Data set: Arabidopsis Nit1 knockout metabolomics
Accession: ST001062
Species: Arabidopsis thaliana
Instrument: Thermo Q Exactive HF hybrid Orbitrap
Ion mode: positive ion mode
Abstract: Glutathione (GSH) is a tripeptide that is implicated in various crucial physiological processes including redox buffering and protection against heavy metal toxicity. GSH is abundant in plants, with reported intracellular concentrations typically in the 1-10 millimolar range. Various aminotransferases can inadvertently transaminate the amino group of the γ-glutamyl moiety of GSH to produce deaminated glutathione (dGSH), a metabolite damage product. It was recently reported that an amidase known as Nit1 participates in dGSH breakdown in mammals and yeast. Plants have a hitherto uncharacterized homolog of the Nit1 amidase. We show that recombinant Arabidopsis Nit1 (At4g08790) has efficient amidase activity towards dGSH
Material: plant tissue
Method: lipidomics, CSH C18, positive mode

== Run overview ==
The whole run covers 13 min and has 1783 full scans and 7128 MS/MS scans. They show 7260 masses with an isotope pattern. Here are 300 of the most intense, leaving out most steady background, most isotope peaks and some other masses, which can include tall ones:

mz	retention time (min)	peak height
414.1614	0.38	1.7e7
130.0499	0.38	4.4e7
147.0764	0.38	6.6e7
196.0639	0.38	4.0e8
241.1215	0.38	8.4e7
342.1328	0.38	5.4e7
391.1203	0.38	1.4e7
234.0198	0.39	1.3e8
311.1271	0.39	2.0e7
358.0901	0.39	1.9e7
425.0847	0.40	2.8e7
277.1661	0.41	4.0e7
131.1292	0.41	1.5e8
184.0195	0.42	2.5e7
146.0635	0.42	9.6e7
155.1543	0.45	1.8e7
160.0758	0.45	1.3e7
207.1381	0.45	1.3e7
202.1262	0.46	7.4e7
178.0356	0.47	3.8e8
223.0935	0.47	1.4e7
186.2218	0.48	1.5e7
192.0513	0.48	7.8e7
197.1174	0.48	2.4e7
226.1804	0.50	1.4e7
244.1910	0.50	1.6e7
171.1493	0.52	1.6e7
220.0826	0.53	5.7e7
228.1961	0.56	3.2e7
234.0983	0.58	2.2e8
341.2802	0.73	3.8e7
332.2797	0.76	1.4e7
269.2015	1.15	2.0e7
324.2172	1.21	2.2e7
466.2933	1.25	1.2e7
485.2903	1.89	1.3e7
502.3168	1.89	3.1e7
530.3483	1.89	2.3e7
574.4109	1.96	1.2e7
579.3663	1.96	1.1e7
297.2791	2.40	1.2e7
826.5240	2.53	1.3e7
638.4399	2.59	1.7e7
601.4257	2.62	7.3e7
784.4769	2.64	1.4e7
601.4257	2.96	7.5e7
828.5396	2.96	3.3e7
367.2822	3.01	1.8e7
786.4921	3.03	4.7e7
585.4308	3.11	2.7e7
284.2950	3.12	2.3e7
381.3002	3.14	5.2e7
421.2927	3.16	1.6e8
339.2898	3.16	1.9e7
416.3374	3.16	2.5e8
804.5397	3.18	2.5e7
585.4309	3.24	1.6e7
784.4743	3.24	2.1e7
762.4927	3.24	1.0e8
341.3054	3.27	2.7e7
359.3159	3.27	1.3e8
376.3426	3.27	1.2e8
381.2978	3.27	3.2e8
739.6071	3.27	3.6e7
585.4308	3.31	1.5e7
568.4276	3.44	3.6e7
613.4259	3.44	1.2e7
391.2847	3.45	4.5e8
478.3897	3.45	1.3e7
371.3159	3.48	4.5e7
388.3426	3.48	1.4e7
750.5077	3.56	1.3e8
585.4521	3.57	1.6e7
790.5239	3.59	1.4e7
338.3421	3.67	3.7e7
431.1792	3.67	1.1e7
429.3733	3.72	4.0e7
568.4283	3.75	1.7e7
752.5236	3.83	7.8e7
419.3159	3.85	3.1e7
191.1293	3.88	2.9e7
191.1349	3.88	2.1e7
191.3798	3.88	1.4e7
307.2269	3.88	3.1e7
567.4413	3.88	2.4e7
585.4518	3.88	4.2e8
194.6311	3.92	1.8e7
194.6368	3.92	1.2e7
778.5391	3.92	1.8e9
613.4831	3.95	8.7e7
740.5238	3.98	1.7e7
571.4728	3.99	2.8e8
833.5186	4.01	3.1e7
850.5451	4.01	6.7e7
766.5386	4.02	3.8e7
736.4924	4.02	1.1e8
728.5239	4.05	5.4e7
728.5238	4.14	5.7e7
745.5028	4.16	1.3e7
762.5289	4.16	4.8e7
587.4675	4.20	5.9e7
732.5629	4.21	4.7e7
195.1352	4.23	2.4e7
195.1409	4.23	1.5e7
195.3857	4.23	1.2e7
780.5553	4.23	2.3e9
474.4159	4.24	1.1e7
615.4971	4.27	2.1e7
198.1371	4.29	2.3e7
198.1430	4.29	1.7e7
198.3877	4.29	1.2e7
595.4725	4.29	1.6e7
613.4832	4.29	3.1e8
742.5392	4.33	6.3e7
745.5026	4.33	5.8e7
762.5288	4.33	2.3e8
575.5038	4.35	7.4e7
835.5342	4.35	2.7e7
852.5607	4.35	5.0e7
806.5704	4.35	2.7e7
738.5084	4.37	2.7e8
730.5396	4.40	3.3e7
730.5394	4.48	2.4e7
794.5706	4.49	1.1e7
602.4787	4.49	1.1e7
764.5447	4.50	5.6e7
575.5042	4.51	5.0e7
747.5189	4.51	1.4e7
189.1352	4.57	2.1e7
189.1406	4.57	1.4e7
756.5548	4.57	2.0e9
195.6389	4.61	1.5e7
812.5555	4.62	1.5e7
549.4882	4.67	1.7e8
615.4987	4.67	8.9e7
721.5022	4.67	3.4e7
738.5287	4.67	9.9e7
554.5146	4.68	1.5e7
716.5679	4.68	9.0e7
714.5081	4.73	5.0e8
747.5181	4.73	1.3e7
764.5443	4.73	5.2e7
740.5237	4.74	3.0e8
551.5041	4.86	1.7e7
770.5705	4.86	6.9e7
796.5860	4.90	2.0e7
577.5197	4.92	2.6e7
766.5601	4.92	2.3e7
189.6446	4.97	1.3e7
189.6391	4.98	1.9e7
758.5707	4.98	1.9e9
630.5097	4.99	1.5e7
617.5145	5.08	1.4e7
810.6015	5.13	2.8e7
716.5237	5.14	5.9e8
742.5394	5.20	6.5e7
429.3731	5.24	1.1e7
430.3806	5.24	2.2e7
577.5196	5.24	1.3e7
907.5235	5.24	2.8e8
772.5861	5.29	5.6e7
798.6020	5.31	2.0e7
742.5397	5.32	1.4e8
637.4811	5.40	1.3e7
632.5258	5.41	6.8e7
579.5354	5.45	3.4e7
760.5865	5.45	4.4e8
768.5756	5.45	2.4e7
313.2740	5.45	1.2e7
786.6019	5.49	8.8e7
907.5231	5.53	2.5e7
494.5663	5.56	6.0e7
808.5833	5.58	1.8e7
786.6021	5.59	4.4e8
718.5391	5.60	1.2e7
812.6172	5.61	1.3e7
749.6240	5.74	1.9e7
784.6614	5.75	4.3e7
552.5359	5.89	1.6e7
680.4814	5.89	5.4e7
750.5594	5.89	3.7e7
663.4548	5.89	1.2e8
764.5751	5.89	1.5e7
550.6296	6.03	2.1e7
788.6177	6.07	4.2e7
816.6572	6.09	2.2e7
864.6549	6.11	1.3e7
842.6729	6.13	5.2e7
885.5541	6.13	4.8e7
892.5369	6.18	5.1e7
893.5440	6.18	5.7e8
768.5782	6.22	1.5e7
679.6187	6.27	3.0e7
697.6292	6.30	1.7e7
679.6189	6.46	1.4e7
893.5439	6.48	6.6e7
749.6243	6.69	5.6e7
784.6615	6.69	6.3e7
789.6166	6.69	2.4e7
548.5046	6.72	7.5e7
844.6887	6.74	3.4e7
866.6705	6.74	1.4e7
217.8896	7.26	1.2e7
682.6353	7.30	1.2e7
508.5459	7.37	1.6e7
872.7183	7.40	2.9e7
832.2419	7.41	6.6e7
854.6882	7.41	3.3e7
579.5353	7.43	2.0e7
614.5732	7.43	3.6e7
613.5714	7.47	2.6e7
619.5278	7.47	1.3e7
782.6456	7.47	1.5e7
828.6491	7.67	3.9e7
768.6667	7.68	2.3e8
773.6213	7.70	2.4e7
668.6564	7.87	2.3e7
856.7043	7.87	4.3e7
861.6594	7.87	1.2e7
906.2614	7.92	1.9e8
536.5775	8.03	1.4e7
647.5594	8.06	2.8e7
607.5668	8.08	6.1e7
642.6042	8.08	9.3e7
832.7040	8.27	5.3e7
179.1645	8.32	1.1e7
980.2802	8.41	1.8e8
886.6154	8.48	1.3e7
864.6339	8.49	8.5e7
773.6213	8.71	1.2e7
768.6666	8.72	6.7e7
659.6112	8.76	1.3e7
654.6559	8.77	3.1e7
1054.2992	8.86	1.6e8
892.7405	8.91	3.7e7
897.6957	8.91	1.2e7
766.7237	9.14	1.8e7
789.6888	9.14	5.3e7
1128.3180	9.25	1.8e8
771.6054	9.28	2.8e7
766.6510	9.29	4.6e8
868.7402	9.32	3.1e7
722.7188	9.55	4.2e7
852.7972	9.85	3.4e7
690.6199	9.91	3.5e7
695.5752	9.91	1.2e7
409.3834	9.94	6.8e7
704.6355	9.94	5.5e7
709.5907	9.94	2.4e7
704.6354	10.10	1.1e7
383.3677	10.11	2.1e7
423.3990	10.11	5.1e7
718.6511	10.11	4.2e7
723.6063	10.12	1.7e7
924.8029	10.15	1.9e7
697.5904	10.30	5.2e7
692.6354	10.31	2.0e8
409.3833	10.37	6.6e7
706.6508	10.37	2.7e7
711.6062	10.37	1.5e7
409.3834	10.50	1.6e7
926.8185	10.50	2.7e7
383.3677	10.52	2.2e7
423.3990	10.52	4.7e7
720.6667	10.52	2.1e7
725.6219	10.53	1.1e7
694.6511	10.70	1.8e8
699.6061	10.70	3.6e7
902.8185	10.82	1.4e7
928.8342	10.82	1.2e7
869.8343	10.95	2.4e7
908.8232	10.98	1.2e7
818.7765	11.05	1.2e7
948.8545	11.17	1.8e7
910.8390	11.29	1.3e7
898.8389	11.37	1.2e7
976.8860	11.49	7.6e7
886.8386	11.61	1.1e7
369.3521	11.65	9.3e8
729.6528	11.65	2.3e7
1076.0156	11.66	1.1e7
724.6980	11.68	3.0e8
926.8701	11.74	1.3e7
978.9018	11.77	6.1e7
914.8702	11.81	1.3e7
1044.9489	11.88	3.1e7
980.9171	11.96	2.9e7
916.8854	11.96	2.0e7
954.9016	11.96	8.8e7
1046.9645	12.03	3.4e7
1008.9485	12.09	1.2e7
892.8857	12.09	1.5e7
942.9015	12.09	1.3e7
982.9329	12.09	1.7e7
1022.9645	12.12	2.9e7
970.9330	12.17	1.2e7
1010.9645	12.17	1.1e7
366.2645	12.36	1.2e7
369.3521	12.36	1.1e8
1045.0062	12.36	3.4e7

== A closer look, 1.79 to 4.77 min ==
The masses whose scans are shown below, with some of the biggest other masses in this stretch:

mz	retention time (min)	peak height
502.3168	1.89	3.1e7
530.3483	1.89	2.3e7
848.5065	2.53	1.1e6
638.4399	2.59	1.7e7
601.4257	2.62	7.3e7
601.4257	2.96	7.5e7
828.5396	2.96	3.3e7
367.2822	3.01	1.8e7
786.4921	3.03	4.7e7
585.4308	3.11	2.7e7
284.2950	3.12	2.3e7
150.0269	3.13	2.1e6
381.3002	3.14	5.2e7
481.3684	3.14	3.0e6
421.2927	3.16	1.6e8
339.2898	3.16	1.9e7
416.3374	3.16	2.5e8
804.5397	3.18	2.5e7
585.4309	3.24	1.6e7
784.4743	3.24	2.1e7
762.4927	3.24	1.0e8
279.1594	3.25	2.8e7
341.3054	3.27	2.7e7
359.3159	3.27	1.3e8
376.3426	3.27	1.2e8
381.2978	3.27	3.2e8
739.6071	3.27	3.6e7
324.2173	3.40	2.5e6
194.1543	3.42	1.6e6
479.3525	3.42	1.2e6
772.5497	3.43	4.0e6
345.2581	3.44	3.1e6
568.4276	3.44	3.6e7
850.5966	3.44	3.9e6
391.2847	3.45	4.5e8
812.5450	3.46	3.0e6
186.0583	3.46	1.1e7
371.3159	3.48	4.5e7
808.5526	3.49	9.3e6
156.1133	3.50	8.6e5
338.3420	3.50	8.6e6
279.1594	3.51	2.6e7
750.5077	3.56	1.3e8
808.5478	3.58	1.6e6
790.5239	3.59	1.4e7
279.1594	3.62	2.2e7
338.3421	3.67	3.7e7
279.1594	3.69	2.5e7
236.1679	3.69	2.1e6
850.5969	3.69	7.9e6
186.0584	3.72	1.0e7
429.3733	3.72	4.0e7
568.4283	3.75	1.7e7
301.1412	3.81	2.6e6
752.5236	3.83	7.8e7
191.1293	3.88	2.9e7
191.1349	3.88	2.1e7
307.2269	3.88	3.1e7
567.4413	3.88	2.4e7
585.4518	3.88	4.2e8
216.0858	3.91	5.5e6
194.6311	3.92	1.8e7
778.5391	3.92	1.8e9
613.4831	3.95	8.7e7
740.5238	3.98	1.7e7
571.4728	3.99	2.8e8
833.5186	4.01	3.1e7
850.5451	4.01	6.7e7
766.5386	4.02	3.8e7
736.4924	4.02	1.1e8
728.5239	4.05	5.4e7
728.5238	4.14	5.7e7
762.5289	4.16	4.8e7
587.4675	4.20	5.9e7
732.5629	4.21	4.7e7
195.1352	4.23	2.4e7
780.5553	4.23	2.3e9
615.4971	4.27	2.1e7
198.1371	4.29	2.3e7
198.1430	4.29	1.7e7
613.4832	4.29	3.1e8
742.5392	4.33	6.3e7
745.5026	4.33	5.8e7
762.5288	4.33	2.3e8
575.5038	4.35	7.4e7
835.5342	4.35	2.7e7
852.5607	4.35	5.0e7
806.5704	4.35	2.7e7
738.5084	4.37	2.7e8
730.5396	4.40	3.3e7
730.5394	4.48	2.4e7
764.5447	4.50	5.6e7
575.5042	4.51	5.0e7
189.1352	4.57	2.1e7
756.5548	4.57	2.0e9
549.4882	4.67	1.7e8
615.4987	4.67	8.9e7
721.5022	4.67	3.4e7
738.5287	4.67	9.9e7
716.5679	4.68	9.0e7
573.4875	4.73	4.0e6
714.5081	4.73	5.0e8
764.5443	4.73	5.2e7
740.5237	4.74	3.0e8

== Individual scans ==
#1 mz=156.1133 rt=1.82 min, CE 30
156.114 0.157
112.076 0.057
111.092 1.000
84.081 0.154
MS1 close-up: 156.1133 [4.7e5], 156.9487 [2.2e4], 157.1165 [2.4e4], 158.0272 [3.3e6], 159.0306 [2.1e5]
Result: Likely formula C7H13N3O ([M+H]+, ion C7H14N3O+).
Annotated peaks:
m/z 84.081 C5H10N+ loss of C2H4N2O
m/z 111.092 C6H11N2+ loss of CH3NO
m/z 112.076 C6H10NO+ loss of CH4N2
m/z 156.114 C7H14N3O+ (precursor)

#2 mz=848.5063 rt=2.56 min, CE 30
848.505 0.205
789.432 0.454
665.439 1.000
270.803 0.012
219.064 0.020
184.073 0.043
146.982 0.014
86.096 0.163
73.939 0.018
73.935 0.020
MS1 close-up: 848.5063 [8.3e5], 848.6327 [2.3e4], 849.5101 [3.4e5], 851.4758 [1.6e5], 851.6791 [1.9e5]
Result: Likely formula C44H76NO11P ([M+Na]+, ion C44H76NNaO11P+).
Annotated peaks:
m/z 86.096 C5H12N+
m/z 789.432 C41H67NaO11P+ loss of C3H9N
m/z 848.505 C44H76NNaO11P+ (precursor)
Structure candidates for C44H76NO11P [M+Na]+, most likely first:
CCCCCC=CCC=CCC=CCCCCC(=O)OC(COC(=O)CC=CCC1C(O)CC(O)C1C=CC(O)CCCCC)COP(=O)([O-])OCC[N+](C)(C)C: 11%
CCC=CCC=CCC=CCCCCCCCC(=O)OCC(COP(=O)([O-])OCC[N+](C)(C)C)OC(=O)CC=CCC1C(O)CC(O)C1C=CC(O)CCCCC: 8%
other: 81%

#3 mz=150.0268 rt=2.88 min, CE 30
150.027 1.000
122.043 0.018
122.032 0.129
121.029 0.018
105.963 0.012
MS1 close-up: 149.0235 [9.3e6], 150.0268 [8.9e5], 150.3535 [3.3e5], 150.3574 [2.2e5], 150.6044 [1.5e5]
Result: Ion formula C8H5O3+; adduct and structure open. What was isolated is the M+1 isotope of that ion.

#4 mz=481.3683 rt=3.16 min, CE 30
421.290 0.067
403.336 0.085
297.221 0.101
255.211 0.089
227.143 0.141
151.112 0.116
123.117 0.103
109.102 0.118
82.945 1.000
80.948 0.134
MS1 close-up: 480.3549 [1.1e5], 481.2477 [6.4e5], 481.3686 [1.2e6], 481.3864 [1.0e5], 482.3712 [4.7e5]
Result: Best ion formula, uncertain: C32H49O3+. The call may need more than this one scan. Some main peaks are unassigned, so the spectrum may be mixed.

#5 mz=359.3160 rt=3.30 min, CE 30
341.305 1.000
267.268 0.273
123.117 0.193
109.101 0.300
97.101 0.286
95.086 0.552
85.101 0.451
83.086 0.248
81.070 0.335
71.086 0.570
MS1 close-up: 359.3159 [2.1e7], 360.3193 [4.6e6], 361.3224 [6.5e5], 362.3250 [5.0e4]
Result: C21H42O4, [M+H]+: MG 18:0 or an isomer (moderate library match).
Annotated peaks:
m/z 71.086 C5H11+
m/z 81.070 C6H9+
m/z 83.086 C6H11+
m/z 85.101 C6H13+
m/z 95.086 C7H11+
m/z 97.101 C7H13+
m/z 109.101 C8H13+
m/z 123.117 C9H15+
m/z 267.268 C18H35O+ loss of C3H8O3
m/z 341.305 C21H41O3+ loss of H2O

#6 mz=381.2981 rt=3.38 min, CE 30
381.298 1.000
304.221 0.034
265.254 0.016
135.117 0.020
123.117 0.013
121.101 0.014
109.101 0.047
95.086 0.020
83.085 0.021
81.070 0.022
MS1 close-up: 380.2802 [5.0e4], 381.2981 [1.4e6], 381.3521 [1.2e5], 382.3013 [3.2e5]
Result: Appears at about the same time as scan 5, and the two masses fit one molecule, C21H42O4, as [M+H]+ there and [M+Na]+ here. A weak lead: MG 18:0, C21H42O4, [M+Na]+. A better scan would help confirm this.
Annotated peaks:
m/z 81.070 C6H9+
m/z 83.085 C6H11+
m/z 95.086 C7H11+
m/z 109.101 C8H13+
m/z 123.117 C9H15+
m/z 135.117 C10H15+
m/z 265.254 C18H33O+
m/z 381.298 C21H42NaO4+ (precursor)

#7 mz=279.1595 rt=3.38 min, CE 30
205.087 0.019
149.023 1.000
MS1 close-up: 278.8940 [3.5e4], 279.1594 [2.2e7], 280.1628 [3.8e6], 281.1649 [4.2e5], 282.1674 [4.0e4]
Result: [M+H]+ of C16H22O4; a weak lead is Dibutyl phthalate, CCCCOC(=O)c1ccccc1C(=O)OCCCC or something close to it.
Annotated peaks:
m/z 149.023 C8H5O3+ loss of C8H18O
Structure candidates for C16H22O4 [M+H]+, most likely first:
Dibutyl phthalate, CCCCOC(=O)c1ccccc1C(=O)OCCCC: 48%
Diisobutyl phthalate, CC(C)COC(=O)c1ccccc1C(=O)OCC(C)C: 7%
Octyl hydrogen phthalate, CCCCCCCCOC(=O)c1ccccc1C(=O)O: 5%
MEHP, CCCCC(CC)COC(=O)c1ccccc1C(=O)O: 4%
other: 36%

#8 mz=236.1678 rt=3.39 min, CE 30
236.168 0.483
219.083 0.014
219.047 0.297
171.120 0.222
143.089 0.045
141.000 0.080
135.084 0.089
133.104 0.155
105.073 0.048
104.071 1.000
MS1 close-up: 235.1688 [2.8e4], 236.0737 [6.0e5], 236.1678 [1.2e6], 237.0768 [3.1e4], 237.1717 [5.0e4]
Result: Formula candidates: C11H26NO2S+ 0.62. If right, neutral C11H25NO2S, [M+H]+. Under C11H26NO2S+: fragment formulas: 171.120 C10H19S+, 143.089 C8H15S+, 135.084 C6H15OS+, 133.104 C7H17S+, 104.071 C4H10NO2+. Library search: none.

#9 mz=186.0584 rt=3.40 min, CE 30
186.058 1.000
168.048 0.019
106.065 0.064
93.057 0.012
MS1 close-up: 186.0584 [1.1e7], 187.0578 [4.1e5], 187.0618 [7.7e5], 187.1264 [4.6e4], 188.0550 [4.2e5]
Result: Best ion formula, uncertain: C8H12NO2S+. The call may need more than this one scan.
Annotated peaks:
m/z 93.057 C6H7N+•
m/z 106.065 C7H8N+ loss of CH4O2S
m/z 168.048 C8H10NOS+ loss of H2O
m/z 186.058 C8H12NO2S+ (precursor)

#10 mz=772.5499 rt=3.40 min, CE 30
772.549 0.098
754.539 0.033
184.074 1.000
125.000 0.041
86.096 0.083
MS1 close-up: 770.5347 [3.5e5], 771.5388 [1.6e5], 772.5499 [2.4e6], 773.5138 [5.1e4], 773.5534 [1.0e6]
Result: Likely the lipid PC 34:3;O (C42H78NO9P, [M+H]+).
Annotated peaks:
m/z 86.096 C5H12N+
m/z 125.000 C2H6O4P+
m/z 184.074 C5H15NO4P+
m/z 772.549 C42H79NO9P+ (precursor)

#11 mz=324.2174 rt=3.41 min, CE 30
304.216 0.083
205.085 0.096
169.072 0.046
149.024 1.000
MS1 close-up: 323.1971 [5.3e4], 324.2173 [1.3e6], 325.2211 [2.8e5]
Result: Likely formula C18H26O4 ([M+NH4]+, ion C18H30NO4+).
Annotated peaks:
m/z 149.024 C8H5O3+
Structure candidates for C18H26O4 [M+NH4]+, most likely first:
1-O-butyl 2-O-hexyl benzene-1,2-dicarboxylate, CCCCCCOC(=O)c1ccccc1C(=O)OCCCC: 13%
other: 87%

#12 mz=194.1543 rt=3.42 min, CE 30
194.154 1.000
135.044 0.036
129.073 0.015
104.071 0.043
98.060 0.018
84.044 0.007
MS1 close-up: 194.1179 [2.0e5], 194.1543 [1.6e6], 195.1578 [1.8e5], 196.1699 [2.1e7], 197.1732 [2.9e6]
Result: Best ion formula, uncertain: C12H20NO+. The call may need more than this one scan.

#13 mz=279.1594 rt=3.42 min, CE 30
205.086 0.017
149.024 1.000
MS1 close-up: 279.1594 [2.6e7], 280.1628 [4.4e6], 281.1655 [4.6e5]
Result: [M+H]+ of C16H22O4; a weak lead is Dibutyl phthalate, CCCCOC(=O)c1ccccc1C(=O)OCCCC or something close to it.
Annotated peaks:
m/z 149.024 C8H5O3+ loss of C8H18O
Structure candidates for C16H22O4 [M+H]+, most likely first:
Dibutyl phthalate, CCCCOC(=O)c1ccccc1C(=O)OCCCC: 47%
Diisobutyl phthalate, CC(C)COC(=O)c1ccccc1C(=O)OCC(C)C: 6%
Octyl hydrogen phthalate, CCCCCCCCOC(=O)c1ccccc1C(=O)O: 5%
other: 42%

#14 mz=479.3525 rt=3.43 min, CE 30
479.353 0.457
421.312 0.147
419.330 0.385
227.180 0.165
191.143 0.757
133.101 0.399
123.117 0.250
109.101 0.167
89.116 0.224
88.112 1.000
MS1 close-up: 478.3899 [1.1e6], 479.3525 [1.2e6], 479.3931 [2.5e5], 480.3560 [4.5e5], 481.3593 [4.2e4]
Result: Best ion formula, uncertain: C32H47O3+.
Annotated peaks:
m/z 109.101 C8H13+
m/z 123.117 C9H15+
m/z 133.101 C10H13+
m/z 191.143 C13H19O+
m/z 227.180 C17H23+
m/z 419.330 C30H43O+ loss of C2H4O2
m/z 479.353 C32H47O3+ (precursor)
Structure candidates for C32H48O4 [M+H-H2O]+, most likely first:
stelliferin A, CC(=O)OC1CCC2(C)C3CC(=O)C(=C(C)C=CC=C(C)C(O)CC=C(C)C)C3(C)CCC2C1(C)C: 21%
other: 79%

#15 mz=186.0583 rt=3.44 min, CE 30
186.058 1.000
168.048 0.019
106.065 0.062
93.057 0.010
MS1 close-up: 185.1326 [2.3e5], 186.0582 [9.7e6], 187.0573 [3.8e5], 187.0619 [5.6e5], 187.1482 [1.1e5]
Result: Best ion formula, uncertain: C8H12NO2S+. The call may need more than this one scan.
Annotated peaks:
m/z 93.057 C6H7N+•
m/z 106.065 C7H8N+ loss of CH4O2S
m/z 168.048 C8H10NOS+ loss of H2O
m/z 186.058 C8H12NO2S+ (precursor)

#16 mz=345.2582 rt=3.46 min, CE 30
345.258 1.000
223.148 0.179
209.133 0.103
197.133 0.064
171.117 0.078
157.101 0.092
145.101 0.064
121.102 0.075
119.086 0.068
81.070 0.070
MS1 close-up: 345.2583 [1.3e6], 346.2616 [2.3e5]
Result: Formula candidates: C26H33+ 0.82. Under C26H33+: fragment formulas: 223.148 C17H19+, 209.133 C16H17+, 197.133 C15H17+, 171.117 C13H15+, 157.101 C12H13+, 145.101 C11H13+, 119.086 C9H11+, 81.070 C6H9+. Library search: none.

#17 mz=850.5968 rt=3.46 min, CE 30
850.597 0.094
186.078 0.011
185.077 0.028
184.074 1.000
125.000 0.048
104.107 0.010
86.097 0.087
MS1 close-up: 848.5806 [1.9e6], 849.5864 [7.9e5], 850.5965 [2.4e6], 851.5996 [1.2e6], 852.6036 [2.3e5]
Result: Likely formula C48H84NO9P ([M+H]+, ion C48H85NO9P+). Class: Glycerophospholipids.
Annotated peaks:
m/z 86.097 C5H12N+
m/z 125.000 C2H6O4P+
m/z 184.074 C5H15NO4P+
m/z 850.597 C48H85NO9P+ (precursor)

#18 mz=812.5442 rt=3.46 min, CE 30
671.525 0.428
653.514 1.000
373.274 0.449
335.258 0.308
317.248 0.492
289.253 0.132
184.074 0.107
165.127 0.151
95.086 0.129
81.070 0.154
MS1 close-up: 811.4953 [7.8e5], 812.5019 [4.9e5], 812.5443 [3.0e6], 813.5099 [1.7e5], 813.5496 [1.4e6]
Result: Best ion formula, uncertain: C44H79NO10P+. Class: Glycerophospholipids.
Annotated peaks:
m/z 81.070 C6H9+
m/z 95.086 C7H11+
m/z 165.127 C11H17O+
m/z 184.074 C5H15NO4P+
m/z 289.253 C20H33O+
m/z 317.248 C21H33O2+
m/z 335.258 C21H35O3+
m/z 373.274 C24H37O3+
m/z 653.514 C42H69O5+
m/z 671.525 C42H71O6+ loss of C2H8NO4P

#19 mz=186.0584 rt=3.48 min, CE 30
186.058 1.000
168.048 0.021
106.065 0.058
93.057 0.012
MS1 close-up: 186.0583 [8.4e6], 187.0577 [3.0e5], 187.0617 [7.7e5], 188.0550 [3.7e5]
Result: Best ion formula, uncertain: C8H12NO2S+. The call may need more than this one scan.
Annotated peaks:
m/z 93.057 C6H7N+•
m/z 106.065 C7H8N+ loss of CH4O2S
m/z 168.048 C8H10NOS+ loss of H2O
m/z 186.058 C8H12NO2S+ (precursor)

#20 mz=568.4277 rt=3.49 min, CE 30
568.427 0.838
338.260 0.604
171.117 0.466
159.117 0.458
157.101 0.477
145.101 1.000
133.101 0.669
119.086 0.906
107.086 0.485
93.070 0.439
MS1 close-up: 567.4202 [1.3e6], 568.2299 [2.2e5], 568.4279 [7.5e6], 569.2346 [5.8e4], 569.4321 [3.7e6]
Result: By mass alone: 171.117 C13H15+, 159.117 C12H15+, 157.101 C12H13+, 145.101 C11H13+, 133.101 C10H13+, 119.086 C9H11+, 107.086 C8H11+, 93.070 C7H9+. Formula candidates: C38H54N3O+ 0.10. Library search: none.

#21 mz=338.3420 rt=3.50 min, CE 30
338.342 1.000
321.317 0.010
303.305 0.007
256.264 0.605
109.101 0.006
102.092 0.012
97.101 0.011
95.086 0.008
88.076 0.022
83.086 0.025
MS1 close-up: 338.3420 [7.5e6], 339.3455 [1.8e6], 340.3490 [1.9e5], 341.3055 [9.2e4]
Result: Likely formula C22H43NO ([M+H]+, ion C22H44NO+).
Annotated peaks:
m/z 83.086 C6H11+
m/z 256.264 C16H34NO+ loss of C6H10
m/z 338.342 C22H44NO+ (precursor)
Structure candidates for C22H43NO [M+H]+, most likely first:
N-cyclohexylhexadecanamide, CCCCCCCCCCCCCCCC(=O)NC1CCCCC1: 11%
other: 89%

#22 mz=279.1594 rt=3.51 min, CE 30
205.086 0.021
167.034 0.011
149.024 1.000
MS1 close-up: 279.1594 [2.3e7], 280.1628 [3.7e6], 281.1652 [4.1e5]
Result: [M+H]+ of C16H22O4; a weak lead is Dibutyl phthalate, CCCCOC(=O)c1ccccc1C(=O)OCCCC or something close to it. Class: Benzene and substituted derivatives.
Annotated peaks:
m/z 149.024 C8H5O3+ loss of C8H18O
Structure candidates for C16H22O4 [M+H]+, most likely first:
Dibutyl phthalate, CCCCOC(=O)c1ccccc1C(=O)OCCCC: 47%
Diisobutyl phthalate, CC(C)COC(=O)c1ccccc1C(=O)OCC(C)C: 11%
Octyl hydrogen phthalate, CCCCCCCCOC(=O)c1ccccc1C(=O)O: 6%
MEHP, CCCCC(CC)COC(=O)c1ccccc1C(=O)O: 4%
other: 32%

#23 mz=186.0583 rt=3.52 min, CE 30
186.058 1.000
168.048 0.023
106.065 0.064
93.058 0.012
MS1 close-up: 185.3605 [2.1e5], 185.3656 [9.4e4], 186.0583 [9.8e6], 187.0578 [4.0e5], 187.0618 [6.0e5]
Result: Best ion formula, uncertain: C8H12NO2S+. The call may need more than this one scan.
Annotated peaks:
m/z 93.058 C6H7N+•
m/z 106.065 C7H8N+ loss of CH4O2S
m/z 168.048 C8H10NOS+ loss of H2O
m/z 186.058 C8H12NO2S+ (precursor)

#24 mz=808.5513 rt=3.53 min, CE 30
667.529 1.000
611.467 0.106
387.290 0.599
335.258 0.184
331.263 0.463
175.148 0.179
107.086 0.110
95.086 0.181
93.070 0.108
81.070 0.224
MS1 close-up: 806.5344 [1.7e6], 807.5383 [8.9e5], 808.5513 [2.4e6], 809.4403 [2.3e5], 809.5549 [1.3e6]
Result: Best ion formula, uncertain: C45H79NO9P+.
Annotated peaks:
m/z 81.070 C6H9+
m/z 93.070 C7H9+
m/z 95.086 C7H11+
m/z 107.086 C8H11+
m/z 175.148 C13H19+
m/z 331.263 C22H35O2+
m/z 335.258 C21H35O3+
m/z 387.290 C25H39O3+

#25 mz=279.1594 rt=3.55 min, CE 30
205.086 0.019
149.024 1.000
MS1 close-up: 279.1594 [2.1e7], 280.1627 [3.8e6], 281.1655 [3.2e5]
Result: [M+H]+ of C16H22O4; a weak lead is Dibutyl phthalate, CCCCOC(=O)c1ccccc1C(=O)OCCCC or something close to it. Class: Benzene and substituted derivatives.
Annotated peaks:
m/z 149.024 C8H5O3+ loss of C8H18O
Structure candidates for C16H22O4 [M+H]+, most likely first:
Dibutyl phthalate, CCCCOC(=O)c1ccccc1C(=O)OCCCC: 47%
Diisobutyl phthalate, CC(C)COC(=O)c1ccccc1C(=O)OCC(C)C: 7%
Octyl hydrogen phthalate, CCCCCCCCOC(=O)c1ccccc1C(=O)O: 6%
MEHP, CCCCC(CC)COC(=O)c1ccccc1C(=O)O: 4%
other: 36%

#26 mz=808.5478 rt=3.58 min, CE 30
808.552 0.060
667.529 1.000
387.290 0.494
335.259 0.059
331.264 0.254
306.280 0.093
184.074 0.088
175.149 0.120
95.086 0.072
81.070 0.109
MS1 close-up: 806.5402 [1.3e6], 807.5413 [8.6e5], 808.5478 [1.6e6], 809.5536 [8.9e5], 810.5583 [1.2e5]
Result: Best ion formula, uncertain: C45H79NO9P+.
Annotated peaks:
m/z 81.070 C6H9+
m/z 95.086 C7H11+
m/z 175.149 C13H19+
m/z 184.074 C5H15NO4P+
m/z 306.280 C20H36NO+
m/z 331.264 C22H35O2+
m/z 335.259 C21H35O3+
m/z 387.290 C25H39O3+
m/z 667.529 C43H71O5+ loss of C2H8NO4P
m/z 808.552 C45H79NO9P+ (precursor)

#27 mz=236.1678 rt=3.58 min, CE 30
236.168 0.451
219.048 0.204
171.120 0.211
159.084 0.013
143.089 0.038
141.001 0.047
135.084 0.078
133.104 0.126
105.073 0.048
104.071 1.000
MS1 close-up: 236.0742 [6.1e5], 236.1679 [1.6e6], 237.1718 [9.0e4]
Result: Formula candidates: C11H26NO2S+ 0.72. Under C11H26NO2S+: peaks explained: 171.120 C10H19S+, 135.084 C6H15OS+, 133.104 C7H17S+, 104.071 C4H10NO2+. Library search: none.

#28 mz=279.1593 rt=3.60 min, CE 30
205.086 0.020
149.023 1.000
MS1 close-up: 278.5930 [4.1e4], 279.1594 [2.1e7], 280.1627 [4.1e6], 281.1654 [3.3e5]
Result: [M+H]+ of C16H22O4; a weak lead is Dibutyl phthalate, CCCCOC(=O)c1ccccc1C(=O)OCCCC or something close to it.
Annotated peaks:
m/z 149.023 C8H5O3+ loss of C8H18O
Structure candidates for C16H22O4 [M+H]+, most likely first:
Dibutyl phthalate, CCCCOC(=O)c1ccccc1C(=O)OCCCC: 48%
Diisobutyl phthalate, CC(C)COC(=O)c1ccccc1C(=O)OCC(C)C: 8%
Octyl hydrogen phthalate, CCCCCCCCOC(=O)c1ccccc1C(=O)O: 6%
MEHP, CCCCC(CC)COC(=O)c1ccccc1C(=O)O: 4%
other: 34%

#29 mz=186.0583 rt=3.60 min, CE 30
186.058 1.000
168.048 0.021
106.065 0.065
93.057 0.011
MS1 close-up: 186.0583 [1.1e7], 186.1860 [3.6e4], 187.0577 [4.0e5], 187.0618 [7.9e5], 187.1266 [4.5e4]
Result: Best ion formula, uncertain: C8H12NO2S+. The call may need more than this one scan.
Annotated peaks:
m/z 93.057 C6H7N+•
m/z 106.065 C7H8N+ loss of CH4O2S
m/z 168.048 C8H10NOS+ loss of H2O
m/z 186.058 C8H12NO2S+ (precursor)

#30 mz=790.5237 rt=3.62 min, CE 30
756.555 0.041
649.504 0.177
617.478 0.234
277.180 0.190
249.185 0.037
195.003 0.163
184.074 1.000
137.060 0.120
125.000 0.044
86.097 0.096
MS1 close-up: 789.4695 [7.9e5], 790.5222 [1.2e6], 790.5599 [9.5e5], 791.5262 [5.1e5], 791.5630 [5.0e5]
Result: Best ion formula, uncertain: C41H77NO11P+. A better scan would help confirm this. The spectrum may be mixed.
Annotated peaks:
m/z 86.097 C5H12N+
m/z 125.000 C2H6O4P+
m/z 137.060 C8H9O2+
m/z 184.074 C5H15NO4P+
m/z 277.180 C17H25O3+
m/z 617.478 C38H65O6+
m/z 649.504 C39H69O7+ loss of C2H8NO4P

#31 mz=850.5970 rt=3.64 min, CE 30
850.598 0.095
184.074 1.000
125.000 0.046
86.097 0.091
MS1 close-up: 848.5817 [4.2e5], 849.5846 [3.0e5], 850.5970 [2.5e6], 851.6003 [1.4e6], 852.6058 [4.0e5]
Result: Likely formula C48H84NO9P ([M+H]+, ion C48H85NO9P+).
Annotated peaks:
m/z 86.097 C5H12N+
m/z 125.000 C2H6O4P+
m/z 184.074 C5H15NO4P+
m/z 850.598 C48H85NO9P+ (precursor)

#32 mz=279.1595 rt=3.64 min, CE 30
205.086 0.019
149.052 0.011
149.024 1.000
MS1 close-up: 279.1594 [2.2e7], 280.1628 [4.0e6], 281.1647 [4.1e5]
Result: [M+H]+ of C16H22O4; a weak lead is Dibutyl phthalate, CCCCOC(=O)c1ccccc1C(=O)OCCCC or something close to it.
Annotated peaks:
m/z 149.024 C8H5O3+ loss of C8H18O
Structure candidates for C16H22O4 [M+H]+, most likely first:
Dibutyl phthalate, CCCCOC(=O)c1ccccc1C(=O)OCCCC: 47%
Diisobutyl phthalate, CC(C)COC(=O)c1ccccc1C(=O)OCC(C)C: 8%
Octyl hydrogen phthalate, CCCCCCCCOC(=O)c1ccccc1C(=O)O: 6%
MEHP, CCCCC(CC)COC(=O)c1ccccc1C(=O)O: 4%
other: 35%

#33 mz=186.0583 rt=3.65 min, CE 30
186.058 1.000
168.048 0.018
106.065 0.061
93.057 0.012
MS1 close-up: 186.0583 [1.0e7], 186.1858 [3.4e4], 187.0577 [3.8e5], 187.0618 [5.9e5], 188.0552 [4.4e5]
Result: Best ion formula, uncertain: C8H12NO2S+. The call may need more than this one scan.
Annotated peaks:
m/z 93.057 C6H7N+•
m/z 106.065 C7H8N+ loss of CH4O2S
m/z 168.048 C8H10NOS+ loss of H2O
m/z 186.058 C8H12NO2S+ (precursor)

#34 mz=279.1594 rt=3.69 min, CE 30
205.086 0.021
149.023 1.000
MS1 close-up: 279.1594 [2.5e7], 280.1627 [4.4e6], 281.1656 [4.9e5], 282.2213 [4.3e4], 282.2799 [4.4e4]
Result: [M+H]+ of C16H22O4; a weak lead is Dibutyl phthalate, CCCCOC(=O)c1ccccc1C(=O)OCCCC or something close to it.
Annotated peaks:
m/z 149.023 C8H5O3+ loss of C8H18O
Structure candidates for C16H22O4 [M+H]+, most likely first:
Dibutyl phthalate, CCCCOC(=O)c1ccccc1C(=O)OCCCC: 48%
Diisobutyl phthalate, CC(C)COC(=O)c1ccccc1C(=O)OCC(C)C: 7%
Octyl hydrogen phthalate, CCCCCCCCOC(=O)c1ccccc1C(=O)O: 5%
MEHP, CCCCC(CC)COC(=O)c1ccccc1C(=O)O: 4%
other: 36%

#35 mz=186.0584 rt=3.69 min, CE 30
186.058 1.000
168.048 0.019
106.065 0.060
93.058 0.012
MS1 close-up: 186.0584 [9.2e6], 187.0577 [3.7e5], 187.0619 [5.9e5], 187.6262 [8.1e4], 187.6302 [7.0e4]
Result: Best ion formula, uncertain: C8H12NO2S+. The call may need more than this one scan.
Annotated peaks:
m/z 93.058 C6H7N+•
m/z 106.065 C7H8N+ loss of CH4O2S
m/z 168.048 C8H10NOS+ loss of H2O
m/z 186.058 C8H12NO2S+ (precursor)

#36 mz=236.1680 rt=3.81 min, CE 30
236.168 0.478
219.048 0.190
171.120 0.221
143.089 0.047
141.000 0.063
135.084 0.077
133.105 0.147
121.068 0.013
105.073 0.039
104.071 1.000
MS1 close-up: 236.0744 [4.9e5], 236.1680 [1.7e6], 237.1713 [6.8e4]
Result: Formula candidates: C11H26NO2S+ 0.86. Under C11H26NO2S+: assigned ions: 171.120 C10H19S+, 143.089 C8H15S+, 135.084 C6H15OS+, 133.105 C7H17S+, 104.071 C4H10NO2+. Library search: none.

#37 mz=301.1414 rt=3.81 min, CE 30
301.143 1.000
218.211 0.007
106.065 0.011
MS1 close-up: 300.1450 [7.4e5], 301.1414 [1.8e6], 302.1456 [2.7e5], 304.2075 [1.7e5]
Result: Ion formula C16H22NaO4+; adduct and structure open. This ion alone may not settle the call.

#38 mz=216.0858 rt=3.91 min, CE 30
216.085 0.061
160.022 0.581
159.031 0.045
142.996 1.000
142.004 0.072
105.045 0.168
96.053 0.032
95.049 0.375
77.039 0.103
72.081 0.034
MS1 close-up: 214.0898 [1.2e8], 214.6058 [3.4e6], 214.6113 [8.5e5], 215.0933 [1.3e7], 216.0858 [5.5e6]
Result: Mass differences fit C4H8 to 160.022. By mass alone: 105.045 C6H5N2+, 95.049 C6H7O+, 77.039 C6H5+. No confident formula. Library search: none.

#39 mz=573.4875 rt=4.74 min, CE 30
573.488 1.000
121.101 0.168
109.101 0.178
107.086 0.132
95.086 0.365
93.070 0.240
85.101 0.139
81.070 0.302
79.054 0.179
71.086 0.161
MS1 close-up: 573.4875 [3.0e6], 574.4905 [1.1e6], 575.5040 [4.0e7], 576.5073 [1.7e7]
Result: Formula candidates: C37H65O4+ 0.83. Under C37H65O4+: fragments: 109.101 C8H13+, 107.086 C8H11+, 95.086 C7H11+, 93.070 C7H9+, 85.101 C6H13+, 81.070 C6H9+, 79.054 C6H7+, 71.086 C5H11+. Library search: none.

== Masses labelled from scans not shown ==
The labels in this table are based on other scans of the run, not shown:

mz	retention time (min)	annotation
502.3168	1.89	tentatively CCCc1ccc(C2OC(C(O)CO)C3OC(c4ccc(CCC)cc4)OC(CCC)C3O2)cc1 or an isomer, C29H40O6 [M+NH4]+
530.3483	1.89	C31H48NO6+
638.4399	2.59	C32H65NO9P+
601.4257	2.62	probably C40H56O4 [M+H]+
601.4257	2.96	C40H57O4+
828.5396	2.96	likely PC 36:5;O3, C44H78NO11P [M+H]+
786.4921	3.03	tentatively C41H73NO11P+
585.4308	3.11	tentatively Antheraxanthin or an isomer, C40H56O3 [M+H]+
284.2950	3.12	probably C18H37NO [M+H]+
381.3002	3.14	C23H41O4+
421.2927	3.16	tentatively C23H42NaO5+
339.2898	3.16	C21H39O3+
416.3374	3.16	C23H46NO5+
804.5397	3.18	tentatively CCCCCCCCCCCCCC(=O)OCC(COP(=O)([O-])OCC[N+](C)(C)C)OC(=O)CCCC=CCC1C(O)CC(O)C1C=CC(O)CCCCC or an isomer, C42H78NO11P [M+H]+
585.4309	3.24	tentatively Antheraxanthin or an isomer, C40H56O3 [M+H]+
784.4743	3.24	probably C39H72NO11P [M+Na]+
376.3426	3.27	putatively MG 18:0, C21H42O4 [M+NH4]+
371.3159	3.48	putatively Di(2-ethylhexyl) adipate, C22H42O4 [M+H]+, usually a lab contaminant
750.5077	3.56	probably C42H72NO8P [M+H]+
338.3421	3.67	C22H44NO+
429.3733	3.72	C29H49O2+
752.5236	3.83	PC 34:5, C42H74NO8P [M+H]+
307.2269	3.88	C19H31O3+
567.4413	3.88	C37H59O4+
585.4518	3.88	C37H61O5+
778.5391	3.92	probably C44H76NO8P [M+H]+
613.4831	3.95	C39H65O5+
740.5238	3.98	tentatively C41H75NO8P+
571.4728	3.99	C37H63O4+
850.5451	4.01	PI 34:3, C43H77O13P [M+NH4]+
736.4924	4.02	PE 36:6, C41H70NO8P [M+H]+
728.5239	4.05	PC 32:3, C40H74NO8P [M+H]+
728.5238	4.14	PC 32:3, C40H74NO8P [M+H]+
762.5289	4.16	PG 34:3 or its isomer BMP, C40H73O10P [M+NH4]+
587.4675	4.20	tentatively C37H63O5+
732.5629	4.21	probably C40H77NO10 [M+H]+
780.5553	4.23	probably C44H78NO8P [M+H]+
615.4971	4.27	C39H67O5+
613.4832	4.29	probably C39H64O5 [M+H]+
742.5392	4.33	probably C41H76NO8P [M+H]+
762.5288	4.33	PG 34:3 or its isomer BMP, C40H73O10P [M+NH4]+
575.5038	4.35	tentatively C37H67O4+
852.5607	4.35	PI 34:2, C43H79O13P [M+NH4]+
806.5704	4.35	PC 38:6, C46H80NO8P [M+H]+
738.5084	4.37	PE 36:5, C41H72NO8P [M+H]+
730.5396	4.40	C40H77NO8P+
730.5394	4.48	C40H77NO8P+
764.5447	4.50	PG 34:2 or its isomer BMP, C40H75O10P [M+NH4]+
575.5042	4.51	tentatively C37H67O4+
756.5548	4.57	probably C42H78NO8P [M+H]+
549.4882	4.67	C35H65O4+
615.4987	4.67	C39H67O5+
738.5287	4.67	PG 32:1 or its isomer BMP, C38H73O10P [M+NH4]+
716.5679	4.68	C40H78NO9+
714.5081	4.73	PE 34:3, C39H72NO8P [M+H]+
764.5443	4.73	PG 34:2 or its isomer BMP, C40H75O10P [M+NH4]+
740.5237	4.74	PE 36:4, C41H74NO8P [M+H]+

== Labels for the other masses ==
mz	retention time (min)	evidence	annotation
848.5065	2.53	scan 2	probably C44H76NO11P [M+Na]+
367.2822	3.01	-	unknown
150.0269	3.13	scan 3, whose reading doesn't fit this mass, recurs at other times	unknown (perhaps background, or a peak's tail)
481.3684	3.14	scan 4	tentatively C32H49O3+ (the spectrum may be mixed)
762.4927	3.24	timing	probably [M+H]+ of the molecule that gives 784.4743 (C39H72NO11P)
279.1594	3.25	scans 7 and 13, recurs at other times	tentatively Dibutyl phthalate or an isomer, C16H22O4 [M+H]+, usually a lab contaminant (perhaps background, or a peak's tail)
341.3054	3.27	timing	probably [M+H-H2O]+ of the molecule that gives 376.3426 (putatively MG 18:0)
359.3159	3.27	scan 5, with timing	probably [M+H]+ of the molecule that gives 376.3426 (putatively MG 18:0)
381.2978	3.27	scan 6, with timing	probably [M+Na]+ of the molecule that gives 376.3426 (putatively MG 18:0)
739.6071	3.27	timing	probably [2M+Na]+ of the molecule that gives 376.3426 (putatively MG 18:0)
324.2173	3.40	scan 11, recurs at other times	probably C18H26O4 [M+NH4]+ (perhaps background, or a peak's tail)
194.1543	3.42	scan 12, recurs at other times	tentatively C12H20NO+ (perhaps background, or a peak's tail)
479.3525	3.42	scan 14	tentatively C32H47O3+
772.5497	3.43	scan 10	likely PC 34:3;O, C42H78NO9P [M+H]+
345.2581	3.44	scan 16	unknown
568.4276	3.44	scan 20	unknown
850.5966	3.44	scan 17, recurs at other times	probably C48H84NO9P [M+H]+ (perhaps background, or a peak's tail)
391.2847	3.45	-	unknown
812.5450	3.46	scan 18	tentatively C44H79NO10P+
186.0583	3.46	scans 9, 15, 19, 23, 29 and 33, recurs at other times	tentatively C8H12NO2S+ (perhaps background, or a peak's tail)
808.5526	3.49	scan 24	tentatively C45H79NO9P+
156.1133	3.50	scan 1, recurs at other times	probably C7H13N3O [M+H]+ (perhaps background, or a peak's tail)
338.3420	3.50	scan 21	probably C22H43NO [M+H]+
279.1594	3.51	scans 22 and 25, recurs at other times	tentatively Dibutyl phthalate or an isomer, C16H22O4 [M+H]+, usually a lab contaminant (perhaps background, or a peak's tail)
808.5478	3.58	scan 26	tentatively C45H79NO9P+
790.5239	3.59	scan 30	tentatively C41H77NO11P+ (the spectrum may be mixed)
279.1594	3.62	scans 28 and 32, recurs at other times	tentatively Dibutyl phthalate or an isomer, C16H22O4 [M+H]+, usually a lab contaminant (perhaps background, or a peak's tail)
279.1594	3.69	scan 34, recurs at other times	tentatively Dibutyl phthalate or an isomer, C16H22O4 [M+H]+, usually a lab contaminant (perhaps background, or a peak's tail)
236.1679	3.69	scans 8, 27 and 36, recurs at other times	unknown (perhaps background, or a peak's tail)
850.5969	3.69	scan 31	probably C48H84NO9P [M+H]+
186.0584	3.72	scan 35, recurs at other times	tentatively C8H12NO2S+ (perhaps background, or a peak's tail)
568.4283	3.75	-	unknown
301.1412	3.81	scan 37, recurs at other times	probably C16H22NaO4+ (perhaps background, or a peak's tail)
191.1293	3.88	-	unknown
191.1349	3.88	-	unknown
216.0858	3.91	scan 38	unknown
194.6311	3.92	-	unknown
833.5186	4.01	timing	probably [M+H]+ of the molecule that gives 850.5451 (PI 34:3)
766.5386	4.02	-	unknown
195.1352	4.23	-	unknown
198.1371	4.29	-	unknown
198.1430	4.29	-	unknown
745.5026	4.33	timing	probably [M+H]+ of the molecule that gives 762.5288 (PG 34:3 or its isomer BMP)
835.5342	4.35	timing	probably [M+H]+ of the molecule that gives 852.5607 (PI 34:2)
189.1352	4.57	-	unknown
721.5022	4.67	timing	probably [M+H]+ of the molecule that gives 738.5287 (PG 32:1 or its isomer BMP)
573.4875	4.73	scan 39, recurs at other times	unknown (perhaps background, or a peak's tail)

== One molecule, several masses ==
- At 3.24 min, 2 masses probably come from one molecule, C39H72NO11P: 784.4743 [M+Na]+ and 762.4927 [M+H]+.
- At 3.27 min, 5 masses probably come from one molecule, putatively MG 18:0 (C21H42O4): 376.3426 [M+NH4]+, 359.3159 [M+H]+, 381.2978 [M+Na]+, 341.3054 [M+H-H2O]+ and 739.6071 [2M+Na]+.
- At 4.01 min, 2 masses probably come from one molecule, PI 34:3 (C43H77O13P): 850.5451 [M+NH4]+ and 833.5186 [M+H]+.
- At 4.33 min, 2 masses probably come from one molecule, PG 34:3 or its isomer BMP (C40H73O10P): 762.5288 [M+NH4]+ and 745.5026 [M+H]+.
- At 4.35 min, 2 masses probably come from one molecule, PI 34:2 (C43H79O13P): 852.5607 [M+NH4]+ and 835.5342 [M+H]+.
- At 4.67 min, 2 masses probably come from one molecule, PG 32:1 or its isomer BMP (C38H73O10P): 738.5287 [M+NH4]+ and 721.5022 [M+H]+.